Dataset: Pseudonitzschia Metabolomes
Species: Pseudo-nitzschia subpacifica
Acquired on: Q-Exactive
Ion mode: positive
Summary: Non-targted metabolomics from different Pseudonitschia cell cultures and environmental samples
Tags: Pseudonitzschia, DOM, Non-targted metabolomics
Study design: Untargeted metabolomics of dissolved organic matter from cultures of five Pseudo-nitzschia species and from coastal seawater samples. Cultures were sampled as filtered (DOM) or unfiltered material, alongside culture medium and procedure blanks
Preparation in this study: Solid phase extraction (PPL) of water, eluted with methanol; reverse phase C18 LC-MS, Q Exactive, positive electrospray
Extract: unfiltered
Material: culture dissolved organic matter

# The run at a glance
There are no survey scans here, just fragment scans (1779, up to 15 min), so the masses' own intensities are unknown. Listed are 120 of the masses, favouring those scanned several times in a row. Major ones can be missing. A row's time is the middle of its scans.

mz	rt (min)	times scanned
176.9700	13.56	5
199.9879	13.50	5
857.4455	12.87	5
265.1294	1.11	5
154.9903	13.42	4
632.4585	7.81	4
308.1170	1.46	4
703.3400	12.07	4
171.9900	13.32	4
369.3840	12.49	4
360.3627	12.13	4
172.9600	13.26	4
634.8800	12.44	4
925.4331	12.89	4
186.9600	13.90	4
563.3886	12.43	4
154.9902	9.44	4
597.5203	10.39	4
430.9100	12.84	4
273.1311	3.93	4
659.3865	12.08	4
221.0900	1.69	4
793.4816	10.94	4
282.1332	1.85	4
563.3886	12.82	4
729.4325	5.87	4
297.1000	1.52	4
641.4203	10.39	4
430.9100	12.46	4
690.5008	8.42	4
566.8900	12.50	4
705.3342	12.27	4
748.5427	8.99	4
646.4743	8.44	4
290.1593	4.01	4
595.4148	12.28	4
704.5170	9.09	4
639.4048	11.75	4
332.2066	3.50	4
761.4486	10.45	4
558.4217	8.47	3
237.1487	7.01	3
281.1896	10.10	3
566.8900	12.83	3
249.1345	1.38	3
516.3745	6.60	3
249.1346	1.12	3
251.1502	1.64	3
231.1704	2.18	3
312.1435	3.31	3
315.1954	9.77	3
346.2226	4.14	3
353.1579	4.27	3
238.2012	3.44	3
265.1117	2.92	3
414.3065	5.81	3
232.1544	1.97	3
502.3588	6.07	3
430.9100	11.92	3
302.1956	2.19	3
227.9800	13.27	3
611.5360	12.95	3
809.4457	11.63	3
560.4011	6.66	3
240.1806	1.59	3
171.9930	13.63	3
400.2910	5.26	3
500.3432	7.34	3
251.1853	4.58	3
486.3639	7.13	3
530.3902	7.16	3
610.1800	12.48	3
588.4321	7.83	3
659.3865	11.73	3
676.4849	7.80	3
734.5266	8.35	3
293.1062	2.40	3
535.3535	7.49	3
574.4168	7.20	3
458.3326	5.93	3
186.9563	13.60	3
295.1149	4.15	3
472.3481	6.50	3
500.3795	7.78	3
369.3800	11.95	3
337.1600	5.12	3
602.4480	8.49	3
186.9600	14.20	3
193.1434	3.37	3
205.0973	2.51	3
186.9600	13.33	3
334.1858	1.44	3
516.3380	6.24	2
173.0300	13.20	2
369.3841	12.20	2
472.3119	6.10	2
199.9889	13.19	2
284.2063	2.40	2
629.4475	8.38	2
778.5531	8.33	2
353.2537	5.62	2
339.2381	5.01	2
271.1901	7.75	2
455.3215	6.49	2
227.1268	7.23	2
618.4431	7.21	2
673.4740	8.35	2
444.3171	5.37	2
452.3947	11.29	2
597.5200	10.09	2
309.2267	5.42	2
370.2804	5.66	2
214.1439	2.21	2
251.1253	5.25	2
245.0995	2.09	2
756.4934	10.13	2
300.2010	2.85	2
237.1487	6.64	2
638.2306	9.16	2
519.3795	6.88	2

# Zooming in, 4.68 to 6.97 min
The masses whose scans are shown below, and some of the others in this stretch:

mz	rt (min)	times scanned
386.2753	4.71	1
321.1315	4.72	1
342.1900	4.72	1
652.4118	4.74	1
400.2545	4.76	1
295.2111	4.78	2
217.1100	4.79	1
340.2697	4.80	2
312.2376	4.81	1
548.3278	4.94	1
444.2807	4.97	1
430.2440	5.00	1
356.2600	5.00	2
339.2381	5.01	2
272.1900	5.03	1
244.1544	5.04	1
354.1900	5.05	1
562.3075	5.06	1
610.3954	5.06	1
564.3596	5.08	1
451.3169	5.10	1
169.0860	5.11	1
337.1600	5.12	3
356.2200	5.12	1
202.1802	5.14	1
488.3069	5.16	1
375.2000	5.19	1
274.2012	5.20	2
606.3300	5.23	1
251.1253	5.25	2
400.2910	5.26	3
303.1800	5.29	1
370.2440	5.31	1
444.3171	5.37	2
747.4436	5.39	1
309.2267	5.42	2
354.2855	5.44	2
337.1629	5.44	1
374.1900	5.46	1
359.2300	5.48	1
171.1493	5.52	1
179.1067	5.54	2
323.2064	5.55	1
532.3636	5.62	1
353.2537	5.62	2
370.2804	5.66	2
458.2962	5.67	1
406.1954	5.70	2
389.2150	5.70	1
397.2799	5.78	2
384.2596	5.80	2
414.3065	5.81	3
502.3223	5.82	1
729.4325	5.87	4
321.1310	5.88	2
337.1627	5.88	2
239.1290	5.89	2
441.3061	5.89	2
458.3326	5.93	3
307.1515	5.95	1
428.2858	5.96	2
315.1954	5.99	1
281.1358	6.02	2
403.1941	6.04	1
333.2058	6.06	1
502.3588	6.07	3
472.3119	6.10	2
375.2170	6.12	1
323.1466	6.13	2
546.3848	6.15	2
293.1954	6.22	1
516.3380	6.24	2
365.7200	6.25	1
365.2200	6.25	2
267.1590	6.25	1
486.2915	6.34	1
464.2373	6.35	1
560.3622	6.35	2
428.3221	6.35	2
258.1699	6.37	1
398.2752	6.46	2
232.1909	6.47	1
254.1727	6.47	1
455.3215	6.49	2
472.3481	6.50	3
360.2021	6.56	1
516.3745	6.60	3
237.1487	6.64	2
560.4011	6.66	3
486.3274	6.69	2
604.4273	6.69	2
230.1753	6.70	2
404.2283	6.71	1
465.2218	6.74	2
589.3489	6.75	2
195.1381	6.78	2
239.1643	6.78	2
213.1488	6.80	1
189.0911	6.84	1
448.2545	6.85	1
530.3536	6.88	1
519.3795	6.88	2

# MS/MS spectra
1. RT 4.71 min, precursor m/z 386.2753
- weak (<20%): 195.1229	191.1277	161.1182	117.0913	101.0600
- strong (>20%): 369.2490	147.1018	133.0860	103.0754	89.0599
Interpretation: C17H40NO8+; most likely C17H36O8 as [M+NH4]+. No structure assigned. (p = 0.94). Likely class: Organooxygen compounds.
Peak assignments:
369.2490 = C17H37O8+ (loss of NH3)
195.1229 = C8H19O5+ (loss of C9H21NO3)
191.1277 = C9H19O4+
161.1182 = C8H17O3+
147.1018 = C7H15O3+
133.0860 = C6H13O3+
117.0913 = C6H13O2+
103.0754 = C5H11O2+
101.0600 = C5H9O2+
89.0599 = C4H9O2+

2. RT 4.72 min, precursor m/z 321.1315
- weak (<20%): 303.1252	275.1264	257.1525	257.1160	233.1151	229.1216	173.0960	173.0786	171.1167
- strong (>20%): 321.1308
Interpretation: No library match. No formula scored well. Precursor loses CH2O2 to 275.1264, CH2O2 + H2O to 257.1160. By mass alone: 171.1167 C13H15+.

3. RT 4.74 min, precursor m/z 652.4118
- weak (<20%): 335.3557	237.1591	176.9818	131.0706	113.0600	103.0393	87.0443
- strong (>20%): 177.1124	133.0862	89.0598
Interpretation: [M+NH4]+ of C28H58O15, probably HO-PEG14-OH, OCCOCCOCCOCCOCCOCCOCCOCCOCCOCCOCCOCCOCCOCCO. (p = 0.85).
Peak assignments:
177.1124 = C8H17O4+ from *CCOCCOCCOCCO
133.0862 = C6H13O3+ from *CCOCCOCCO
131.0706 = C6H11O3+
103.0393 = C4H7O3+
89.0598 = C4H9O2+ from *CCOCCO
87.0443 = C4H7O2+
Possible structures for C28H58O15 [M+NH4]+ (probability):
HO-PEG14-OH, OCCOCCOCCOCCOCCOCCOCCOCCOCCOCCOCCOCCOCCOCCO 0.85
something else 0.15

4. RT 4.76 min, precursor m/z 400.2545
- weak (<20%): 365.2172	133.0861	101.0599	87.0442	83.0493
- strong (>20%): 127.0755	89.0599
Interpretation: C17H38NO9+; most likely C17H34O9 as [M+NH4]+. No structure assigned. This scan alone may not settle the call. (p = 0.89).
Peak assignments:
133.0861 = C6H13O3+
127.0755 = C7H11O2+
101.0599 = C5H9O2+
89.0599 = C4H9O2+

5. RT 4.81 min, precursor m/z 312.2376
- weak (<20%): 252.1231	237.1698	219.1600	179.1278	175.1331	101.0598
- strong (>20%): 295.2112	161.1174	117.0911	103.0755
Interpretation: C14H34NO6+; most likely C14H30O6 as [M+NH4]+. No structure assigned. (p = 0.98). Likely class: Organooxygen compounds.
Peak assignments:
295.2112 = C14H31O6+ (loss of NH3)
237.1698 = C11H25O5+ (loss of C3H9NO)
219.1600 = C11H23O4+
179.1278 = C8H19O4+ (loss of C6H15NO2)
161.1174 = C8H17O3+
117.0911 = C6H13O2+
103.0755 = C5H11O2+
101.0598 = C5H9O2+
Possible structures for C14H30O6 [M+NH4]+ (probability):
OCCCOCCCOCCCOCCOCCCO (in silico) 0.10
OCCCOCCCOCCCOCCCOCCO (in silico) 0.03
something else 0.87

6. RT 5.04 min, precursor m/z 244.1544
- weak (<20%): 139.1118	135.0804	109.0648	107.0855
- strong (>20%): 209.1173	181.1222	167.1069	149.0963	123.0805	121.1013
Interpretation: Composition C12H22NO4+; not identified further. (p = 1.00).
Peak assignments:
209.1173 = C12H17O3+ (loss of H2O + NH3)
181.1222 = C11H17O2+ (loss of CH5NO2)
167.1069 = C10H15O2+ (loss of C2H7NO2)
149.0963 = C10H13O+
139.1118 = C9H15O+ (loss of C3H7NO3)
135.0804 = C9H11O+
123.0805 = C8H11O+ (loss of C4H11NO3)
121.1013 = C9H13+ (loss of C3H9NO4)
109.0648 = C7H9O+ (loss of C5H13NO3)
107.0855 = C8H11+ (loss of C4H11NO4)

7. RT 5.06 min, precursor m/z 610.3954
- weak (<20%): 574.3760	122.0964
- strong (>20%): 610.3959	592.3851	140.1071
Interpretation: Best ion formula, uncertain: C33H56NO9+. (p = 0.58).
Peak assignments:
610.3959 = precursor
592.3851 = C33H54NO8+ (loss of H2O)
574.3760 = C33H52NO7+ (loss of 2 H2O)
140.1071 = C8H14NO+
122.0964 = C8H12N+

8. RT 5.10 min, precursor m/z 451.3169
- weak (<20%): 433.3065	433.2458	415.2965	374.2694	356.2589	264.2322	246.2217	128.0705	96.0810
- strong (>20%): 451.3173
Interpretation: Composition C25H43N2O5+; not identified further. (p = 0.98).
Peak assignments:
451.3173 = precursor
433.3065 = C25H41N2O4+ (loss of H2O)
415.2965 = C25H39N2O3+ (loss of 2 H2O)
374.2694 = C23H36NO3+ (loss of C2H7NO2)
356.2589 = C23H34NO2+
264.2322 = C17H30NO+ (loss of C8H13NO4)
246.2217 = C17H28N+
128.0705 = C6H10NO2+

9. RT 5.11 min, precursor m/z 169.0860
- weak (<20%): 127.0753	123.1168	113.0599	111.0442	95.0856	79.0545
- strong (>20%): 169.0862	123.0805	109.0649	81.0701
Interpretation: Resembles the [M+H-H2O]+ spectrum of Vanylglycol (COc1cc(C(O)CO)ccc1O, m/z 167.0703); the precursor differs by +H2. That gives C9H13O3+. The formula is firmer than the structure.
Peak assignments:
169.0862 = precursor
127.0753 = C7H11O2+ (loss of C2H2O)
123.0805 = C8H11O+ (loss of CH2O2)
113.0599 = C6H9O2+ (loss of C3H4O)
111.0442 = C6H7O2+ (loss of C3H6O)
109.0649 = C7H9O+ (loss of C2H4O2)
81.0701 = C6H9+ (loss of C3H4O3)
79.0545 = C6H7+ (loss of C3H6O3)

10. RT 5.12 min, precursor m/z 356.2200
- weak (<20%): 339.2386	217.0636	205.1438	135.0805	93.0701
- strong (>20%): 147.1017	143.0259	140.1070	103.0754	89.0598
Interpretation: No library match. No formula scored well. By mass alone: 147.1017 C7H15O3+, 140.1070 C8H14NO+, 135.0805 C9H11O+, 103.0754 C5H11O2+, 93.0701 C7H9+, 89.0598 C4H9O2+. Often a marker: 89.0598 (polyethylene glycol unit); isomers are possible.

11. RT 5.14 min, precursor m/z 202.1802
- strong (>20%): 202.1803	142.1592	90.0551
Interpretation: C11H24NO2+; most likely C11H23NO2 as [M+H]+. No structure assigned. (p = 0.97). Likely class: Carboxylic acids and derivatives.
Peak assignments:
202.1803 = precursor
142.1592 = C9H20N+ (loss of C2H4O2)
90.0551 = C3H8NO2+ (loss of C8H16)

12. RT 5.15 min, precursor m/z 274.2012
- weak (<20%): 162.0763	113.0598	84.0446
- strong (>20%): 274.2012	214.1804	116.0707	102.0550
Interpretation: Composition C14H28NO4+; not identified further. (p = 1.00).
Peak assignments:
274.2012 = precursor
214.1804 = C12H24NO2+ (loss of C2H4O2)
162.0763 = C6H12NO4+ (loss of C8H16)
116.0707 = C5H10NO2+ (loss of C9H18O2)
102.0550 = C4H8NO2+ (loss of C10H20O2)
84.0446 = C4H6NO+ (loss of C10H22O3)

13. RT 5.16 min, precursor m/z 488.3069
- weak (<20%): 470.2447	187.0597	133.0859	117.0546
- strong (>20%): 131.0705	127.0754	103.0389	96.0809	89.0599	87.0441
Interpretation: Composition C21H46NO11+; not identified further. (p = 0.99).
Peak assignments:
187.0597 = C8H11O5+
133.0859 = C6H13O3+
131.0705 = C6H11O3+
127.0754 = C7H11O2+
117.0546 = C5H9O3+
103.0389 = C4H7O3+
89.0599 = C4H9O2+
87.0441 = C4H7O2+

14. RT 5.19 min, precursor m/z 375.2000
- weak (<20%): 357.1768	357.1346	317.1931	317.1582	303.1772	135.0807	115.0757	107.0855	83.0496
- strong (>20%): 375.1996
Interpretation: C16H32NaO8+; most likely C16H32O8 as [M+Na]+. No structure assigned. (p = 0.92).
Peak assignments:
375.1996 = precursor
317.1931 = C14H30NaO6+ (loss of C2H2O2)
317.1582 = C13H26NaO7+ (loss of C3H6O)
303.1772 = C13H28NaO6+ (loss of C3H4O2)
135.0807 = C9H11O+
115.0757 = C6H11O2+
107.0855 = C8H11+
83.0496 = C5H7O+

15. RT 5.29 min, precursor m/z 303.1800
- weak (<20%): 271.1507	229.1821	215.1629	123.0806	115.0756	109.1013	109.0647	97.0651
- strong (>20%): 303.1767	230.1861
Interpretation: Best ion formula, uncertain: C15H27O6+. This spectrum alone may not be enough to confirm it.

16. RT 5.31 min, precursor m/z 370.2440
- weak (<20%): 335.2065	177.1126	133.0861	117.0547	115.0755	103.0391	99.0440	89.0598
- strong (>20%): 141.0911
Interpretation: C16H36NO8+; most likely C16H32O8 as [M+NH4]+. No structure assigned. (p = 0.96).
Peak assignments:
177.1126 = C8H17O4+ (loss of C8H19NO4)
141.0911 = C8H13O2+
133.0861 = C6H13O3+
103.0391 = C4H7O3+
89.0598 = C4H9O2+

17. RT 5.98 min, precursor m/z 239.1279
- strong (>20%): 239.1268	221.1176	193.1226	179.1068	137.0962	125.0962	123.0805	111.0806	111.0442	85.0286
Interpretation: C13H19O4+; most likely C13H18O4 as [M+H]+. No structure assigned. (p = 0.94).
Peak assignments:
239.1268 = precursor
221.1176 = C13H17O3+ (loss of H2O)
193.1226 = C12H17O2+ (loss of CH2O2)
179.1068 = C11H15O2+ (loss of C2H4O2)
137.0962 = C9H13O+ (loss of C4H6O3)
125.0962 = C8H13O+ (loss of C5H6O3)
123.0805 = C8H11O+ (loss of C5H8O3)
111.0806 = C7H11O+ (loss of C6H8O3)
111.0442 = C6H7O2+ (loss of C7H12O2)
85.0286 = C4H5O2+ (loss of C9H14O2)

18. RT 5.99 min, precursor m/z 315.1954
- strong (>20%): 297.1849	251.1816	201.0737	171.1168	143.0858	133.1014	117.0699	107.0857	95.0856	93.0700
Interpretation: Composition C20H27O3+; not identified further. (p = 1.00).
Peak assignments:
297.1849 = C20H25O2+ (loss of H2O)
171.1168 = C13H15+ (loss of C7H12O3)
143.0858 = C11H11+ (loss of C9H16O3)
133.1014 = C10H13+ (loss of C10H14O3)
117.0699 = C9H9+ (loss of C11H18O3)
107.0857 = C8H11+
95.0856 = C7H11+
93.0700 = C7H9+

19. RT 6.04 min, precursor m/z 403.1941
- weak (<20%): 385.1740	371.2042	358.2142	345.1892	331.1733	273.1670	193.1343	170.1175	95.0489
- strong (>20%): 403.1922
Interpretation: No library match. No formula scored well. By mass alone: 170.1175 C9H16NO2+, 95.0489 C6H7O+.

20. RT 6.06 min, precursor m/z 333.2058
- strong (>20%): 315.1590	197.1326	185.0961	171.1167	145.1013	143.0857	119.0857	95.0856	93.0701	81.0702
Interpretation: Composition C20H29O4+; not identified further. (p = 1.00).
Peak assignments:
197.1326 = C15H17+ (loss of C5H12O4)
185.0961 = C13H13O+ (loss of C7H16O3)
171.1167 = C13H15+ (loss of C7H14O4)
145.1013 = C11H13+ (loss of C9H16O4)
143.0857 = C11H11+ (loss of C9H18O4)
119.0857 = C9H11+
95.0856 = C7H11+
93.0701 = C7H9+
81.0702 = C6H9+

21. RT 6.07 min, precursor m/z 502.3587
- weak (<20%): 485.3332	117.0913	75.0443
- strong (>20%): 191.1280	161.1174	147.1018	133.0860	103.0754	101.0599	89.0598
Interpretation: C23H52NO10+; most likely C23H48O10 as [M+NH4]+. No structure assigned. (p = 0.98). Likely class: Organooxygen compounds.
Peak assignments:
485.3332 = C23H49O10+ (loss of NH3)
191.1280 = C9H19O4+
161.1174 = C8H17O3+
147.1018 = C7H15O3+
133.0860 = C6H13O3+
117.0913 = C6H13O2+
103.0754 = C5H11O2+
101.0599 = C5H9O2+
89.0598 = C4H9O2+
75.0443 = C3H7O2+

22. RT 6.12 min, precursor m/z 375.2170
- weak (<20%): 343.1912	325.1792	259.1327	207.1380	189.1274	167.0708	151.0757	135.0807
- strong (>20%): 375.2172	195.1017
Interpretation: Composition C22H31O5+; not identified further. (p = 1.00). Likely class: Prenol lipids.
Peak assignments:
375.2172 = precursor
343.1912 = C21H27O4+ (loss of CH4O)
325.1792 = C21H25O3+
259.1327 = C16H19O3+ (loss of C6H12O2)
207.1380 = C13H19O2+ (loss of C9H12O3)
195.1017 = C11H15O3+ (loss of C11H16O2)
189.1274 = C13H17O+ (loss of C9H14O4)
167.0708 = C9H11O3+
151.0757 = C9H11O2+
135.0807 = C9H11O+

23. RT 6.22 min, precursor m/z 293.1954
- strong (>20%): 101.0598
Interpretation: C14H29O6+; most likely C14H28O6 as [M+H]+. No structure assigned. (p = 0.97).
Peak assignments:
101.0598 = C5H9O2+ (loss of C9H20O4)
Possible structures for C14H28O6 [M+H]+ (probability):
CCC(=O)OCCOCCOCCOCCOC(C)C (in silico) 0.05
CC(=O)OCC(C)OCC(C)OCC(C)OCC(C)O (in silico) 0.04
CC(=O)OC(C)COC(C)COC(C)COC(C)CO (in silico) 0.03
something else 0.88

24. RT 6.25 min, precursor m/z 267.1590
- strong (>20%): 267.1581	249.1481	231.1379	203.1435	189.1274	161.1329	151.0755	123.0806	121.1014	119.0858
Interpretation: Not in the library, but it fragments like Damsin (C=C1C(=O)OC2C1CCC(C)C1CCC(=O)C12C) offset by +18.0106 = +H2O. Ion formula C15H23O4+. The scaffold is a hypothesis.
Peak assignments:
267.1581 = precursor
249.1481 = C15H21O3+ (loss of H2O)
231.1379 = C15H19O2+ (loss of 2 H2O)
203.1435 = C14H19O+ (loss of CH2O2 + H2O)
189.1274 = C13H17O+ (loss of C2H6O3)
161.1329 = C12H17+ (loss of C3H6O4)
151.0755 = C9H11O2+ (loss of C6H12O2)
123.0806 = C8H11O+ (loss of C7H12O3)
121.1014 = C9H13+ (loss of C6H10O4)
119.0858 = C9H11+ (loss of C6H12O4)

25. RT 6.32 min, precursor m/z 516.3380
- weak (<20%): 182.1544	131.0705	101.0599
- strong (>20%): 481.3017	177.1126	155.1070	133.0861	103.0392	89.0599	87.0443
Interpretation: C23H50NO11+; most likely C23H46O11 as [M+NH4]+. No structure assigned. (p = 0.96).
Peak assignments:
481.3017 = C23H45O10+ (loss of H2O + NH3)
182.1544 = C11H20NO+
177.1126 = C8H17O4+
155.1070 = C9H15O2+
133.0861 = C6H13O3+
131.0705 = C6H11O3+
103.0392 = C4H7O3+
101.0599 = C5H9O2+
89.0599 = C4H9O2+
87.0443 = C4H7O2+
Possible structures for C23H46O11 [M+NH4]+ (probability):
C=CCOCCOCCOCCOCCOCCOCCOCCOCCOCCOCCO 0.22
something else 0.78

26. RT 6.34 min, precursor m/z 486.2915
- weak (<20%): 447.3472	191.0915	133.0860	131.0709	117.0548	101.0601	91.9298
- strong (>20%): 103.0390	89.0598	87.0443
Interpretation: C21H44NO11+; most likely C21H40O11 as [M+NH4]+. No structure assigned. (p = 0.96). Likely class: Carboxylic acids and derivatives.
Peak assignments:
191.0915 = C8H15O5+
133.0860 = C6H13O3+
131.0709 = C6H11O3+
117.0548 = C5H9O3+
103.0390 = C4H7O3+
101.0601 = C5H9O2+
89.0598 = C4H9O2+
87.0443 = C4H7O2+
Possible structures for C21H40O11 [M+NH4]+ (probability):
C=CCOCCOCCOCCOCCOCCOCCOCCOCCOCC(=O)O 0.31
CC(C)(C)OC(=O)CCOCCOCCOCCOCCOCCOCCOCC(=O)O 0.05
something else 0.64

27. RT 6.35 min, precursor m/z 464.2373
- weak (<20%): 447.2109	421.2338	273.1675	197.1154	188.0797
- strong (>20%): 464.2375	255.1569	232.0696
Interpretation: Best ion formula, uncertain: C21H35N3NaO7+. (p = 0.85). Likely class: Benzene and substituted derivatives.
Peak assignments:
464.2375 = precursor
447.2109 = C21H32N2NaO7+ (loss of NH3)
273.1675 = C12H26NaO5+ (loss of C9H9N3O2)
255.1569 = C12H24NaO4+
232.0696 = C9H11N3NaO3+
197.1154 = C9H18NaO3+
188.0797 = C8H11N3NaO+

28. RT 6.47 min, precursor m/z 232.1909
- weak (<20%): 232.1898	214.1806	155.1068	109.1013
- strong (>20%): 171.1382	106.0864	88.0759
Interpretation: [M+H]+ of C12H25NO3, probably N,N-bis(2-hydroxyethyl)octanamide, CCCCCCCC(=O)N(CCO)CCO. (p = 0.78).
Peak assignments:
232.1898 = precursor
214.1806 = C12H24NO2+ (loss of H2O)
171.1382 = C10H19O2+ (loss of C2H7NO)
106.0864 = C4H12NO2+ from *N(CCO)CCO
88.0759 = C4H10NO+ (loss of C8H16O2)
Possible structures for C12H25NO3 [M+H]+ (probability):
N,N-bis(2-hydroxyethyl)octanamide, CCCCCCCC(=O)N(CCO)CCO 0.78
something else 0.22

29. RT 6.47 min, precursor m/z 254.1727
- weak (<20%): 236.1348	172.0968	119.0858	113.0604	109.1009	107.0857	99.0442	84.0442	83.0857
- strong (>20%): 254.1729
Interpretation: Comes out with scan 28, and the two masses fit one molecule, C12H25NO3, as [M+H]+ there and [M+Na]+ here. [M+Na]+ of C12H25NO3; best candidate, uncertain: N,N-bis(2-hydroxyethyl)octanamide, CCCCCCCC(=O)N(CCO)CCO. (p = 0.55). Likely class: Fatty Acyls. This ion alone may not settle the call.
Peak assignments:
254.1729 = precursor
119.0858 = C9H11+
113.0604 = C6H9O2+
109.1009 = C8H13+
107.0857 = C8H11+
99.0442 = C5H7O2+
84.0442 = C4H6NO+
83.0857 = C6H11+ (loss of C6H14NNaO3)

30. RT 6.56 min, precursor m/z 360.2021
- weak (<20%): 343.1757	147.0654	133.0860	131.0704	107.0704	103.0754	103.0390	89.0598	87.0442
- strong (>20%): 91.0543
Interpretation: C17H30NO7+; most likely C17H26O7 as [M+NH4]+. No structure assigned. (p = 0.99). Likely class: Benzene and substituted derivatives.
Peak assignments:
343.1757 = C17H27O7+ (loss of NH3)
133.0860 = C6H13O3+
131.0704 = C6H11O3+
107.0704 = C4H11O3+
103.0754 = C5H11O2+
103.0390 = C4H7O3+
91.0543 = C7H7+
89.0598 = C4H9O2+
87.0442 = C4H7O2+
Possible structures for C17H26O7 [M+NH4]+ (probability):
O=C(COCCOCCOCCOCCO)OCc1ccccc1 0.11
O=C(O)COCCOCCOCCOCCOCc1ccccc1 0.08
something else 0.81

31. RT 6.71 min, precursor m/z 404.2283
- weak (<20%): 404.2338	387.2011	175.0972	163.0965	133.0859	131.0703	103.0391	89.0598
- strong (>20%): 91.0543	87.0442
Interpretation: C19H34NO8+; most likely C19H30O8 as [M+NH4]+. No structure assigned. (p = 0.79). Likely class: Benzene and substituted derivatives.
Peak assignments:
387.2011 = C19H31O8+ (loss of NH3)
175.0972 = C8H15O4+
163.0965 = C7H15O4+
133.0859 = C6H13O3+
131.0703 = C6H11O3+
103.0391 = C4H7O3+
91.0543 = C7H7+
89.0598 = C4H9O2+
87.0442 = C4H7O2+
Possible structures for C19H30O8 [M+NH4]+ (probability):
O=C(COCCOCCOCCOCCOCCO)OCc1ccccc1 0.34
O=C(O)COCCOCCOCCOCCOCCOCc1ccccc1 0.28
something else 0.38

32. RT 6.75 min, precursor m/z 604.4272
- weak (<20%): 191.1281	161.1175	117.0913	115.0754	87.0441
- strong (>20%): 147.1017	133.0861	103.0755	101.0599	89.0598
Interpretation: C28H62NO12+; most likely C28H58O12 as [M+NH4]+. No structure assigned. (p = 0.94). Likely class: Organooxygen compounds.
Peak assignments:
191.1281 = C9H19O4+
161.1175 = C8H17O3+
147.1017 = C7H15O3+
133.0861 = C6H13O3+
117.0913 = C6H13O2+
115.0754 = C6H11O2+
103.0755 = C5H11O2+
101.0599 = C5H9O2+
89.0598 = C4H9O2+
87.0441 = C4H7O2+

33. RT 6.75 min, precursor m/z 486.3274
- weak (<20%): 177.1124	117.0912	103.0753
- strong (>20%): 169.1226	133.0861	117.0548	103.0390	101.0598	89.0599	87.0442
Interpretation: C22H48NO10+; most likely C22H44O10 as [M+NH4]+. No structure assigned. (p = 0.99).
Peak assignments:
177.1124 = C8H17O4+
169.1226 = C10H17O2+
133.0861 = C6H13O3+
117.0912 = C6H13O2+
117.0548 = C5H9O3+
103.0753 = C5H11O2+
103.0390 = C4H7O3+
101.0598 = C5H9O2+
89.0599 = C4H9O2+
87.0442 = C4H7O2+

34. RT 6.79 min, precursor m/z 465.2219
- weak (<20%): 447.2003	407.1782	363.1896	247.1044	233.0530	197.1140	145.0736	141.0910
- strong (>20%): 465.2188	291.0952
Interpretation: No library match. No formula scored well. By mass alone: 141.0910 C8H13O2+.

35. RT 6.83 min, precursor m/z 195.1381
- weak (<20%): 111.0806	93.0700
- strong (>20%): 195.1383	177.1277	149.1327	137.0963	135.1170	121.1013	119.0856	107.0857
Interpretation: Composition C12H19O2+; not identified further. (p = 1.00).
Peak assignments:
195.1383 = precursor
177.1277 = C12H17O+ (loss of H2O)
149.1327 = C11H17+ (loss of CH2O2)
137.0963 = C9H13O+ (loss of C3H6O)
135.1170 = C10H15+ (loss of C2H4O2)
121.1013 = C9H13+ (loss of C3H6O2)
119.0856 = C9H11+ (loss of C3H8O2)
111.0806 = C7H11O+ (loss of C5H8O)
107.0857 = C8H11+ (loss of C4H8O2)
93.0700 = C7H9+ (loss of C5H10O2)

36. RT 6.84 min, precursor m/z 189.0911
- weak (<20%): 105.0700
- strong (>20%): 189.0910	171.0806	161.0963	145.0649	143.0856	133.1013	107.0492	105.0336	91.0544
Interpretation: Composition C12H13O2+; not identified further. (p = 1.00).
Peak assignments:
189.0910 = precursor
171.0806 = C12H11O+ (loss of H2O)
161.0963 = C11H13O+ (loss of CO)
145.0649 = C10H9O+ (loss of C2H4O)
143.0856 = C11H11+ (loss of CH2O2)
133.1013 = C10H13+ (loss of C2O2)
107.0492 = C7H7O+ (loss of C5H6O)
105.0700 = C8H9+ (loss of C4H4O2)
105.0336 = C7H5O+ (loss of C5H8O)
91.0544 = C7H7+ (loss of C5H6O2)

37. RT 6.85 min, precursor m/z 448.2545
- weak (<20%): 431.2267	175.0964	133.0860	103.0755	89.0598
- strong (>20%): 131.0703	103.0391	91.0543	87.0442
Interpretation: C21H38NO9+; most likely C21H34O9 as [M+NH4]+. No structure assigned. (p = 0.84).
Peak assignments:
431.2267 = C21H35O9+ (loss of NH3)
175.0964 = C8H15O4+
133.0860 = C6H13O3+
131.0703 = C6H11O3+
103.0755 = C5H11O2+
103.0391 = C4H7O3+
91.0543 = C7H7+
89.0598 = C4H9O2+
87.0442 = C4H7O2+
Possible structures for C21H34O9 [M+NH4]+ (probability):
O=C(O)COCCOCCOCCOCCOCCOCCOCc1ccccc1 0.29
O=C(COCCOCCOCCOCCOCCOCCO)OCc1ccccc1 (in silico) 0.09
something else 0.62

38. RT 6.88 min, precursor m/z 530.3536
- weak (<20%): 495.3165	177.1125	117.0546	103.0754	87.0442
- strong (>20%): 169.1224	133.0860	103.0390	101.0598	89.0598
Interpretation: C24H52NO11+; most likely C24H48O11 as [M+NH4]+. No structure assigned. (p = 0.93). Likely class: Fatty Acyls.
Peak assignments:
177.1125 = C8H17O4+
169.1224 = C10H17O2+
133.0860 = C6H13O3+
117.0546 = C5H9O3+
103.0754 = C5H11O2+
103.0390 = C4H7O3+
101.0598 = C5H9O2+
89.0598 = C4H9O2+
87.0442 = C4H7O2+

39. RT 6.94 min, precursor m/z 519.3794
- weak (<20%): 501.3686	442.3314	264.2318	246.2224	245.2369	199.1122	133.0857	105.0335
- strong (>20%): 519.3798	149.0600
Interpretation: Composition C30H51N2O5+; not identified further. (p = 0.96).
Peak assignments:
519.3798 = precursor
501.3686 = C30H49N2O4+ (loss of H2O)
442.3314 = C28H44NO3+ (loss of C2H7NO2)
264.2318 = C17H30NO+
246.2224 = C17H28N+
199.1122 = C14H15O+
149.0600 = C9H9O2+
105.0335 = C7H5O+

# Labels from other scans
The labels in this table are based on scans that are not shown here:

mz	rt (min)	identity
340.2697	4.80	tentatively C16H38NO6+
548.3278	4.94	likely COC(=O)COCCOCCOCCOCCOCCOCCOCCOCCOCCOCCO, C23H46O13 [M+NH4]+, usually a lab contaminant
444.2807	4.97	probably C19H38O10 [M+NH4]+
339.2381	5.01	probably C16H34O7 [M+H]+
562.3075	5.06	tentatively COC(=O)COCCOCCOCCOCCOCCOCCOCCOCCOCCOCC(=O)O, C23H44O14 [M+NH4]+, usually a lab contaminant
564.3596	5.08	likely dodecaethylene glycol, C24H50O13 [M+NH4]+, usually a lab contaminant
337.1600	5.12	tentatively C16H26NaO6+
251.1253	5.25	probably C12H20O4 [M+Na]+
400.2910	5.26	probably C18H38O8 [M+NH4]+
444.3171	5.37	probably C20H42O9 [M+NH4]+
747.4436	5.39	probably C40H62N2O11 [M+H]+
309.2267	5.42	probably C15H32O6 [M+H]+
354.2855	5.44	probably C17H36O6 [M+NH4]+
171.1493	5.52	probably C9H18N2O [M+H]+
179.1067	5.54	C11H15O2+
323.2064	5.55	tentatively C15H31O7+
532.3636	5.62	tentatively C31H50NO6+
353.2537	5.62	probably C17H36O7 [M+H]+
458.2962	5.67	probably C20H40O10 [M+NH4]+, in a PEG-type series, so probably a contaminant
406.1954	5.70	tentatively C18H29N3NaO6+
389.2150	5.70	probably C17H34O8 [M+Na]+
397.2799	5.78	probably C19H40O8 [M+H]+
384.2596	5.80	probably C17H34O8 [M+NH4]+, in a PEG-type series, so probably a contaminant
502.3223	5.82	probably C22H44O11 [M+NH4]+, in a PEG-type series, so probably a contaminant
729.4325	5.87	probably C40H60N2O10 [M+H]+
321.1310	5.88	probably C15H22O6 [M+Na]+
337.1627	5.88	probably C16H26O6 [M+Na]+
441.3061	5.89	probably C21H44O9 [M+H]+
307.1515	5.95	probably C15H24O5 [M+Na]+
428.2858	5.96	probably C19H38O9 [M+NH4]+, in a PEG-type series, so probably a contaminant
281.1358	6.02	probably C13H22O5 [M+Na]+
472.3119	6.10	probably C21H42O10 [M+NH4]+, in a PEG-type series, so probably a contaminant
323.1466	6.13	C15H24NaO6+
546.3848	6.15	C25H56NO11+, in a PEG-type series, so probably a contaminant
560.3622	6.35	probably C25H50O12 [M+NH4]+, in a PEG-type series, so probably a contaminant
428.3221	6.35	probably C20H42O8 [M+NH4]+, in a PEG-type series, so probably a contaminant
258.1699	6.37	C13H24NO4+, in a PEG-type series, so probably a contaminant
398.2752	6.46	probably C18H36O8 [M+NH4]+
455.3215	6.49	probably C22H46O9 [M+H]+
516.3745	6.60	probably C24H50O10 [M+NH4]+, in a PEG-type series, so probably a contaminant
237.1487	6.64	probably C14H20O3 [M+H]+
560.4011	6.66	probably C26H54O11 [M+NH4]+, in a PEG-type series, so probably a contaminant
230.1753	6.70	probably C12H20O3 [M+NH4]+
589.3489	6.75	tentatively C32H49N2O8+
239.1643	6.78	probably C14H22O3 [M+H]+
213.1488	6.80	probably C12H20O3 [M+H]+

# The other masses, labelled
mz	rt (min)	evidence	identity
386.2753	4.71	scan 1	probably C17H36O8 [M+NH4]+
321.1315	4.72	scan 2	no label
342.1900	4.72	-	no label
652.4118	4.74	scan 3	likely HO-PEG14-OH, C28H58O15 [M+NH4]+, usually a lab contaminant
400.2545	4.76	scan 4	probably C17H34O9 [M+NH4]+
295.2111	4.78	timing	probably [M+H]+ of the molecule that gives 312.2376 (C14H30O6)
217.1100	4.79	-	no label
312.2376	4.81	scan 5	probably C14H30O6 [M+NH4]+
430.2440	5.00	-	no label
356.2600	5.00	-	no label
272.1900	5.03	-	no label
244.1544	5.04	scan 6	C12H22NO4+
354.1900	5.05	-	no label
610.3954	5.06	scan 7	tentatively C33H56NO9+
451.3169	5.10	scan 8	C25H43N2O5+
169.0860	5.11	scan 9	C9H13O3+
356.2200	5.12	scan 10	no label
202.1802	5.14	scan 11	probably C11H23NO2 [M+H]+
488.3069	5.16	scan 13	C21H46NO11+
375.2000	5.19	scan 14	probably C16H32O8 [M+Na]+
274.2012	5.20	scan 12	C14H28NO4+
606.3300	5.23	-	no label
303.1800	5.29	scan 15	tentatively C15H27O6+
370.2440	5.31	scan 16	probably C16H32O8 [M+NH4]+, in a PEG-type series, so probably a contaminant
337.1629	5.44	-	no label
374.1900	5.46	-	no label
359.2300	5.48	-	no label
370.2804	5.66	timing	probably [M+NH4]+ of the molecule that gives 353.2537 (C17H36O7)
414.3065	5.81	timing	probably [M+NH4]+ of the molecule that gives 397.2799 (C19H40O8)
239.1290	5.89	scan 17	probably C13H18O4 [M+H]+
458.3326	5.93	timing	probably [M+NH4]+ of the molecule that gives 441.3061 (C21H44O9)
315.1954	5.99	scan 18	C20H27O3+
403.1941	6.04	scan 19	no label
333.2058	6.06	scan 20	C20H29O4+
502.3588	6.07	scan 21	probably C23H48O10 [M+NH4]+, in a PEG-type series, so probably a contaminant
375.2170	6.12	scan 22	C22H31O5+
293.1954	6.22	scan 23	probably C14H28O6 [M+H]+
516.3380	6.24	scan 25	probably C23H46O11 [M+NH4]+, in a PEG-type series, so probably a contaminant
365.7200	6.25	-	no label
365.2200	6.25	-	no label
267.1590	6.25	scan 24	C15H23O4+
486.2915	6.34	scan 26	probably C21H40O11 [M+NH4]+
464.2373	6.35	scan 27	tentatively C21H35N3NaO7+
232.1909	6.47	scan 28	likely N,N-bis(2-hydroxyethyl)octanamide, C12H25NO3 [M+H]+, usually a lab contaminant
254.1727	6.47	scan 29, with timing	probably [M+Na]+ of the molecule that gives 232.1909 (likely N,N-bis(2-hydroxyethyl)octanamide), usually a lab contaminant
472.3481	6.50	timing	probably [M+NH4]+ of the molecule that gives 455.3215 (C22H46O9)
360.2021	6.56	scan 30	probably C17H26O7 [M+NH4]+, in a PEG-type series, so probably a contaminant
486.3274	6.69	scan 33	probably C22H44O10 [M+NH4]+
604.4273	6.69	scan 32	probably C28H58O12 [M+NH4]+, in a PEG-type series, so probably a contaminant
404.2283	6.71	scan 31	probably C19H30O8 [M+NH4]+, in a PEG-type series, so probably a contaminant
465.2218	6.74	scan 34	no label
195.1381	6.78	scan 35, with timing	probably [M+H-H2O]+ of the molecule that gives 213.1488 (C12H20O3)
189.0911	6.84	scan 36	C12H13O2+
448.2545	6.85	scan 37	probably C21H34O9 [M+NH4]+, in a PEG-type series, so probably a contaminant
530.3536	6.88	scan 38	probably C24H48O11 [M+NH4]+
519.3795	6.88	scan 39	C30H51N2O5+

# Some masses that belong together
- At 4.81 min, 2 masses probably come from one molecule, C14H30O6: 312.2376 [M+NH4]+ and 295.2111 [M+H]+.
- At 5.62 min, 2 masses probably come from one molecule, C17H36O7: 353.2537 [M+H]+ and 370.2804 [M+NH4]+.
- At 5.78 min, 2 masses probably come from one molecule, C19H40O8: 397.2799 [M+H]+ and 414.3065 [M+NH4]+.
- At 5.89 min, 2 masses probably come from one molecule, C21H44O9: 441.3061 [M+H]+ and 458.3326 [M+NH4]+.
- At 6.47 min, 2 masses probably come from one molecule, likely N,N-bis(2-hydroxyethyl)octanamide (C12H25NO3), usually a lab contaminant: 232.1909 [M+H]+ and 254.1727 [M+Na]+.
- At 6.49 min, 2 masses probably come from one molecule, C22H46O9: 455.3215 [M+H]+ and 472.3481 [M+NH4]+.
- At 6.80 min, 2 masses probably come from one molecule, C12H20O3: 213.1488 [M+H]+ and 195.1381 [M+H-H2O]+.